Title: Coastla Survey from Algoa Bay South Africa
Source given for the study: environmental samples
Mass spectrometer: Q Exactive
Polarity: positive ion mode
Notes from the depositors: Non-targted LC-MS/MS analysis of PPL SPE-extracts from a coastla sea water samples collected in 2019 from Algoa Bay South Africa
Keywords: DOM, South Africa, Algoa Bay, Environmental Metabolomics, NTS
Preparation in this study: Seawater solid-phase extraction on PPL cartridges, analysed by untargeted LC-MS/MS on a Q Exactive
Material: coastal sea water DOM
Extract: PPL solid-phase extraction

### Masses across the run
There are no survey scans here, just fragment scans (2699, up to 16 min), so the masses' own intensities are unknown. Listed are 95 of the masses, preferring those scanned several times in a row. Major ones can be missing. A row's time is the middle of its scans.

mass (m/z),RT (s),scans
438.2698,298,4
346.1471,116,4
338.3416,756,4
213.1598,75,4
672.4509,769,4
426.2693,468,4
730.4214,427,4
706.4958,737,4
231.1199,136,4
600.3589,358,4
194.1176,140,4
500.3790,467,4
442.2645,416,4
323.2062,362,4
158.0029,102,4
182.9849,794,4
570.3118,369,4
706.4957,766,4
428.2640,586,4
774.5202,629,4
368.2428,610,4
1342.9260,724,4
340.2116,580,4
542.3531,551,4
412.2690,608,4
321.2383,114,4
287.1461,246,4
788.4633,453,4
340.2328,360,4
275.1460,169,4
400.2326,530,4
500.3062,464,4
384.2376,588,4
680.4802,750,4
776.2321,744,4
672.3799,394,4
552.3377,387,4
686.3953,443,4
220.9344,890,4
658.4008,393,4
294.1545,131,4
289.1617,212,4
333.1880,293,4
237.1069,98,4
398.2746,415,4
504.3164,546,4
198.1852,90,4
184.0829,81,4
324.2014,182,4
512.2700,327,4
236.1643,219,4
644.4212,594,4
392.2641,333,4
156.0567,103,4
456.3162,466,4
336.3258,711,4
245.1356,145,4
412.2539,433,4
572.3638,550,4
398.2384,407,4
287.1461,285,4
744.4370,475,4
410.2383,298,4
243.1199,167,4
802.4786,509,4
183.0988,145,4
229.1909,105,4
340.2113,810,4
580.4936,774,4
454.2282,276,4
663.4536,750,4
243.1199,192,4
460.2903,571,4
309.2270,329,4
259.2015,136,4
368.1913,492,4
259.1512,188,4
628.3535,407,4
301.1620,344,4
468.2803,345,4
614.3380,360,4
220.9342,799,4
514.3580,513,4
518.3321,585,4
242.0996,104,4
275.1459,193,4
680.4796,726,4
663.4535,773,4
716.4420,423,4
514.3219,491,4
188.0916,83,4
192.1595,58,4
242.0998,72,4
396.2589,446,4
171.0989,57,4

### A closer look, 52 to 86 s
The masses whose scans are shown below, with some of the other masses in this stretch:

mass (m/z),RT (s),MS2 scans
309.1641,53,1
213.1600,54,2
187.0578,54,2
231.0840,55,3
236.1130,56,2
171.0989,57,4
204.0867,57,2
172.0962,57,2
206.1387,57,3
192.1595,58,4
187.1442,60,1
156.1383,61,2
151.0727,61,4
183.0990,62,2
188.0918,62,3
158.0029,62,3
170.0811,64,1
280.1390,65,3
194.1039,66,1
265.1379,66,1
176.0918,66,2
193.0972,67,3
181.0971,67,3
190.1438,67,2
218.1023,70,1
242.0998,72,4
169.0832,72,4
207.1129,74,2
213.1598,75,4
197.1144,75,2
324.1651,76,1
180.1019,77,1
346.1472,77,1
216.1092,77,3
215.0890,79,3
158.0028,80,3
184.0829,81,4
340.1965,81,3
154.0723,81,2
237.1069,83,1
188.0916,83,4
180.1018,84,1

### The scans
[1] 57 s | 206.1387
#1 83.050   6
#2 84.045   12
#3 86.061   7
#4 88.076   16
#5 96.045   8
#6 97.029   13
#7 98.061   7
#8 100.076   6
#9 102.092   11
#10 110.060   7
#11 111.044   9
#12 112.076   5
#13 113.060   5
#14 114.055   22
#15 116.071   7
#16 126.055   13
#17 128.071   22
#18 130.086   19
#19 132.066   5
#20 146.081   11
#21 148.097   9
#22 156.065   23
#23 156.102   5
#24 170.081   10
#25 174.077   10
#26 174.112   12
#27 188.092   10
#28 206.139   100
Ion formula C9H20NO4+; adduct and structure open. Estimated probability 0.90.
Peak assignments: 206.139 C9H20NO4+ precursor | 174.112 C8H16NO3+ | 156.102 C8H14NO2+ | 148.097 C6H14NO3+ | 146.081 C6H12NO3+ | 132.066 C5H10NO3+ | 130.086 C6H12NO2+ | 128.071 C6H10NO2+ | 126.055 C6H8NO2+ | 116.071 C5H10NO2+ | 113.060 C6H9O2+ | 112.076 C6H10NO+ | 111.044 C6H7O2+ | 110.060 C6H8NO+ | 102.092 C5H12NO+ | 100.076 C5H10NO+ | 98.061 C5H8NO+ | 97.029 C5H5O2+ | 96.045 C5H6NO+ | 88.076 C4H10NO+ | 86.061 C4H8NO+ | 84.045 C4H6NO+ | 83.050 C5H7O+

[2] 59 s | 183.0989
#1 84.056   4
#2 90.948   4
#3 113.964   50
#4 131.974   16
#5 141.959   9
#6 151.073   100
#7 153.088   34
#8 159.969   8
Best ion formula, uncertain: C6H11N6O+. Another ion of the same compound would help confirm this. Estimated probability 0.77.

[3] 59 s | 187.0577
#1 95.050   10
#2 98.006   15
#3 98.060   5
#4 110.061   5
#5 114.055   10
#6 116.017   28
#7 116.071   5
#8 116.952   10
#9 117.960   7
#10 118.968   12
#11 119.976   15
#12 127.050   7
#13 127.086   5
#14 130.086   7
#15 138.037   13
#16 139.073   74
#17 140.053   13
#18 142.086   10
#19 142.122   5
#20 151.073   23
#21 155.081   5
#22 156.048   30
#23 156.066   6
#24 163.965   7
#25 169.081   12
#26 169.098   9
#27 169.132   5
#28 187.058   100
Best ion formula, uncertain: C6H12NaO5+. This scan alone may not settle the call.

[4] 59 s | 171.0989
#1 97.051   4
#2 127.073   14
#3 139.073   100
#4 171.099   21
Likely 2-N-(methoxymethyl)-1,3,5-triazine-2,4,6-triamine, COCNc1nc(N)nc(N)n1 (C5H10N6O, [M+H]+). Estimated probability 0.72.
Possible structures for C5H10N6O [M+H]+ (probability): 2-N-(methoxymethyl)-1,3,5-triazine-2,4,6-triamine, COCNc1nc(N)nc(N)n1: 0.72 | not listed: 0.28

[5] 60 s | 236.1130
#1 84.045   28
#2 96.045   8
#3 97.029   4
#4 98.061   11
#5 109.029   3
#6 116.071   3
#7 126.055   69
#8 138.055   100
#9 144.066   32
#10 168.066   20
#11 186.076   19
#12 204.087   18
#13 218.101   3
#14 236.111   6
[M+H]+ of C9H17NO6; probably Methyl 2-acetamido-2-deoxy-glucopyranoside, COC1OC(CO)C(O)C(O)C1NC(C)=O or a near isomer. Estimated probability 0.78. Likely class: Organooxygen compounds.
Peak assignments: 236.111 C9H18NO6+ precursor | 204.087 C8H14NO5+ | 186.076 C8H12NO4+ | 168.066 C8H10NO3+ | 144.066 C6H10NO3+ | 138.055 C7H8NO2+ | 126.055 C6H8NO2+ | 98.061 C5H8NO+ | 97.029 C5H5O2+ | 96.045 C5H6NO+ | 84.045 C4H6NO+

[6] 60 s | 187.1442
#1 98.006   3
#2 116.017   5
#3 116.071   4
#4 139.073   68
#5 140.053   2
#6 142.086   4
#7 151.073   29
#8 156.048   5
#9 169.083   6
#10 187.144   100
Best ion formula, uncertain: C9H19N2O2+. This scan alone may not settle the call.

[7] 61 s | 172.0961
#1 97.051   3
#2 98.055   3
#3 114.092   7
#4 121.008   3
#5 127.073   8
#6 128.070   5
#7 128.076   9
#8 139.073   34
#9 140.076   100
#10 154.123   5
Best ion formula, uncertain: C8H14NO3+. This scan alone may not settle the call. Some main peaks are unassigned, so the spectrum may be mixed.

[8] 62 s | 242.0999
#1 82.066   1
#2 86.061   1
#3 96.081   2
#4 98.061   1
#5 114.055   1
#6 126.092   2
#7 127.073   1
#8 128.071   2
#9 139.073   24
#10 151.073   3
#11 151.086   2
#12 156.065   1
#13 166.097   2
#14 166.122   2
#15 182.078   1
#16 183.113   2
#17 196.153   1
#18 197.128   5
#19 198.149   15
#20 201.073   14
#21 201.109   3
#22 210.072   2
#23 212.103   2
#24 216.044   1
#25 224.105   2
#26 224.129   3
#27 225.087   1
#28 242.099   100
Best ion formula, uncertain: C9H17NNaO5+. Estimated probability 0.75.
Peak assignments: 242.099 C9H17NNaO5+ precursor | 201.073 C7H14NaO5+ | 182.078 C7H13NNaO3+ | 156.065 C7H10NO3+ | 151.073 C7H12NaO2+ | 139.073 C6H12NaO2+ | 128.071 C6H10NO2+ | 127.073 C5H12NaO2+ | 126.092 C7H12NO+ | 114.055 C5H8NO2+ | 98.061 C5H8NO+ | 96.081 C6H10N+ | 86.061 C4H8NO+ | 82.066 C5H8N+

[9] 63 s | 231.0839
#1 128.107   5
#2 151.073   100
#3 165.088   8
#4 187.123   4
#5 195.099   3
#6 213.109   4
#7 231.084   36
Not annotated.

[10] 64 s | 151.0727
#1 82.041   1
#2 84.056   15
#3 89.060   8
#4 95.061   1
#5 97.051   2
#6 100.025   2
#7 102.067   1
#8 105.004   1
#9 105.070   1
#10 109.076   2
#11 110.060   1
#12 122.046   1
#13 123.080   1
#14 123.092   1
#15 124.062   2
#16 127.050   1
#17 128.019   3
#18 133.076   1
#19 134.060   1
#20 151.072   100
Best ion formula, uncertain: C5H7N6+. May be an in-source fragment. Estimated probability 0.62.
Peak assignments: 151.072 C5H7N6+ precursor | 84.056 C3H6N3+ | 82.041 C3H4N3+

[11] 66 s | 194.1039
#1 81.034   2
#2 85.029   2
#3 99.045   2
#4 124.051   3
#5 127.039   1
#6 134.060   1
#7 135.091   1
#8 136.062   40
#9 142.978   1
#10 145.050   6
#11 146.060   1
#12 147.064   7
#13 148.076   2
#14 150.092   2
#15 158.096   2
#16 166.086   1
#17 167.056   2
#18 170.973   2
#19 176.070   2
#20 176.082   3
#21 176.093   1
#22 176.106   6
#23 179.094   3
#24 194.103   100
C8H12N5O+; most likely C8H11N5O as [M+H]+. No structure assigned. This scan alone may not settle the call. Estimated probability 0.76.
Peak assignments: 194.103 C8H12N5O+ precursor | 136.062 C5H6N5+ | 124.051 C5H6N3O+ | 81.034 C5H5O+
Possible structures for C8H11N5O [M+H]+ (probability): CC(O)Cn1cnc2c(N)ncnc21: 0.10 | not listed: 0.90

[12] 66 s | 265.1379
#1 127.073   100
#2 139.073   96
C7H13N12+; most likely C7H12N12 as [M+H]+. No structure assigned. Estimated probability 0.82.
Possible structures for C7H12N12 [M+H]+ (probability): Nc1nc(N)nc(NCNc2nc(N)nc(N)n2)n1: 0.56 | not listed: 0.44

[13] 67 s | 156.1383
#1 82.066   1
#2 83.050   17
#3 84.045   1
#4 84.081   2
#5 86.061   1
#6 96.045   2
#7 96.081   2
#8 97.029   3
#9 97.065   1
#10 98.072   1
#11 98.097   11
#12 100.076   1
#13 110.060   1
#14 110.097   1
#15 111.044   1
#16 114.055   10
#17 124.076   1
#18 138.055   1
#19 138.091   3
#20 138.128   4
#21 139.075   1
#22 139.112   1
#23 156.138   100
C9H18NO+; most likely C9H17NO as [M+H]+. No structure assigned. Estimated probability 0.83.
Peak assignments: 156.138 C9H18NO+ precursor | 139.112 C9H15O+ | 138.128 C9H16N+ | 110.097 C7H12N+ | 100.076 C5H10NO+ | 98.097 C6H12N+ | 97.065 C6H9O+ | 96.081 C6H10N+ | 86.061 C4H8NO+ | 84.081 C5H10N+ | 84.045 C4H6NO+ | 83.050 C5H7O+ | 82.066 C5H8N+

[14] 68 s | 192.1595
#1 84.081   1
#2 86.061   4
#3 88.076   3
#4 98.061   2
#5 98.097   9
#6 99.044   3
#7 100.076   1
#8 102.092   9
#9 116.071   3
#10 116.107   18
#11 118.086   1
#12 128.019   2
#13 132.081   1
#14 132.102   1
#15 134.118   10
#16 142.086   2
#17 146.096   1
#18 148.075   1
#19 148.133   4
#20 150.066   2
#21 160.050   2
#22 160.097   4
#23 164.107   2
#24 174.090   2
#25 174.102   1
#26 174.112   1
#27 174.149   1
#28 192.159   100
C9H22NO3+; most likely C9H21NO3 as [M+H]+. No structure assigned. Estimated probability 0.77.
Peak assignments: 192.159 C9H22NO3+ precursor | 174.149 C9H20NO2+ | 148.133 C7H18NO2+ | 134.118 C6H16NO2+ | 132.102 C6H14NO2+ | 118.086 C5H12NO2+ | 116.107 C6H14NO+ | 102.092 C5H12NO+ | 100.076 C5H10NO+ | 99.044 C5H7O2+ | 98.097 C6H12N+ | 98.061 C5H8NO+ | 88.076 C4H10NO+ | 86.061 C4H8NO+ | 84.081 C5H10N+

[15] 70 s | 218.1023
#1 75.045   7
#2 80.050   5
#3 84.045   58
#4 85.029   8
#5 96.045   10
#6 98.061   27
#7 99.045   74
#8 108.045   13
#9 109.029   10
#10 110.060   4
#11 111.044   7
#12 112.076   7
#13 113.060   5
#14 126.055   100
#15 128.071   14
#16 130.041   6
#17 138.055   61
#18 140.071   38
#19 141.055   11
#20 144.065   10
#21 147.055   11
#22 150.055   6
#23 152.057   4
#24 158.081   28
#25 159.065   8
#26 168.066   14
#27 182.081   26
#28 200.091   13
Ion formula C9H16NO5+; adduct and structure open. Estimated probability 1.00.
Peak assignments: 200.091 C9H14NO4+ | 182.081 C9H12NO3+ | 168.066 C8H10NO3+ | 159.065 C7H11O4+ | 158.081 C7H12NO3+ | 150.055 C8H8NO2+ | 144.065 C6H10NO3+ | 141.055 C7H9O3+ | 140.071 C7H10NO2+ | 138.055 C7H8NO2+ | 128.071 C6H10NO2+ | 126.055 C6H8NO2+ | 113.060 C6H9O2+ | 112.076 C6H10NO+ | 111.044 C6H7O2+ | 110.060 C6H8NO+ | 109.029 C6H5O2+ | 108.045 C6H6NO+ | 99.045 C5H7O2+ | 98.061 C5H8NO+ | 96.045 C5H6NO+ | 85.029 C4H5O2+ | 84.045 C4H6NO+ | 80.050 C5H6N+ | 75.045 C3H7O2+

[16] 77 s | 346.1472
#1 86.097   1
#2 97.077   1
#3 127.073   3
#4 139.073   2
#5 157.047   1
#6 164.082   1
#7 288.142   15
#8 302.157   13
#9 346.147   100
C13H25NNaO8+; most likely C13H25NO8 as [M+Na]+. No structure assigned. Another ion of the same compound would help confirm this. Estimated probability 0.72.
Peak assignments: 346.147 C13H25NNaO8+ precursor | 302.157 C12H25NNaO6+ | 288.142 C11H23NNaO6+ | 157.047 C5H10NaO4+ | 139.073 C6H12NaO2+ | 127.073 C5H12NaO2+ | 86.097 C5H12N+

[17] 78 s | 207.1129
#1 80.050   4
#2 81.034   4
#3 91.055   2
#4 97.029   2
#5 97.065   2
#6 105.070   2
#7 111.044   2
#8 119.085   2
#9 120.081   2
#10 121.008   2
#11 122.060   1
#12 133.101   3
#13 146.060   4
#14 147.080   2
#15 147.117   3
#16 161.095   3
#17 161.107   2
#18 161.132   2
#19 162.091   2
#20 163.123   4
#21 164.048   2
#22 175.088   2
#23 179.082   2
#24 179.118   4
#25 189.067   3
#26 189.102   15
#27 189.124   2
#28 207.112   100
Ion formula C11H15N2O2+; adduct and structure open. Estimated probability 0.98.
Peak assignments: 207.112 C11H15N2O2+ precursor | 189.102 C11H13N2O+ | 179.118 C10H15N2O+ | 179.082 C9H11N2O2+ | 175.088 C10H11N2O+ | 163.123 C10H15N2+ | 162.091 C10H12NO+ | 161.107 C10H13N2+ | 146.060 C9H8NO+ | 133.101 C10H13+ | 122.060 C7H8NO+ | 120.081 C8H10N+ | 119.085 C9H11+ | 111.044 C6H7O2+ | 105.070 C8H9+ | 97.065 C6H9O+ | 97.029 C5H5O2+ | 91.055 C7H7+ | 81.034 C5H5O+ | 80.050 C5H6N+

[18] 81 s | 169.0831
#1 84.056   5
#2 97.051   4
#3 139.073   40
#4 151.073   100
Best ion formula, uncertain: C5H9N6O+. Estimated probability 0.65.
Peak assignments: 84.056 C3H6N3+

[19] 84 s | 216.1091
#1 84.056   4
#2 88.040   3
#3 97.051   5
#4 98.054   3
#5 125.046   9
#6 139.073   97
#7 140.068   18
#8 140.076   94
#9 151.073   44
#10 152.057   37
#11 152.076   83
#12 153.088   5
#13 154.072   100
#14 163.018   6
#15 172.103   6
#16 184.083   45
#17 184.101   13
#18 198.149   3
C7H14N5O3+; most likely C7H13N5O3 as [M+H]+. No structure assigned.

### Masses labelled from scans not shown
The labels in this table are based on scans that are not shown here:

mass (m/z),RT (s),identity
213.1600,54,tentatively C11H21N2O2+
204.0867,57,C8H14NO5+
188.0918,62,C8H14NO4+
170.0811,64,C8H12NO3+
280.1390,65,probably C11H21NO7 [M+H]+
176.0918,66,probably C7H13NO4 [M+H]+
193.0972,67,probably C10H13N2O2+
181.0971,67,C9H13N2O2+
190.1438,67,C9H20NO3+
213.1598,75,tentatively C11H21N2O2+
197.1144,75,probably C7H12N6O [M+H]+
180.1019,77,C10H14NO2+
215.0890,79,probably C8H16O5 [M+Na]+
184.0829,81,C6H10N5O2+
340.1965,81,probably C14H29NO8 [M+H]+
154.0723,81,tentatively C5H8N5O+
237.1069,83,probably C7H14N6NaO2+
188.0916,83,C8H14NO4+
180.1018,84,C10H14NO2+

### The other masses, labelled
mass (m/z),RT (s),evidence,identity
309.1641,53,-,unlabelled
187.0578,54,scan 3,tentatively C6H12NaO5+
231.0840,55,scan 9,unlabelled
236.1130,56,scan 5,"likely Methyl 2-acetamido-2-deoxy-glucopyranoside or an isomer, C9H17NO6 [M+H]+"
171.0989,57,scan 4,"likely 2-N-(methoxymethyl)-1,3,5-triazine-2,4,6-triamine, C5H10N6O [M+H]+"
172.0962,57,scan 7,tentatively C8H14NO3+ (the spectrum may be mixed)
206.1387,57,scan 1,C9H20NO4+
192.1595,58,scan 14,probably C9H21NO3 [M+H]+
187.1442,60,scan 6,tentatively C9H19N2O2+
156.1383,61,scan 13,probably C9H17NO [M+H]+
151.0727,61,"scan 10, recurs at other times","tentatively C5H7N6+ (perhaps background, or a peak's tail)"
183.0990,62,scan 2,tentatively C6H11N6O+
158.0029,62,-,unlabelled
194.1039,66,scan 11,probably C8H11N5O [M+H]+
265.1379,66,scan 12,probably C7H12N12 [M+H]+
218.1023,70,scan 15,C9H16NO5+
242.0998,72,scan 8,tentatively C9H17NNaO5+
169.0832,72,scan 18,tentatively C5H9N6O+
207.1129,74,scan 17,C11H15N2O2+
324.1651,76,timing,probably [M+H]+ of the molecule that gives 346.1472 (C13H25NO8)
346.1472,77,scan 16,probably C13H25NO8 [M+Na]+
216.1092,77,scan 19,probably C7H13N5O3 [M+H]+
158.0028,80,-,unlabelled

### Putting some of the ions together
- At 77 s, 2 masses probably come from one molecule, C13H25NO8: 346.1472 [M+Na]+ and 324.1651 [M+H]+.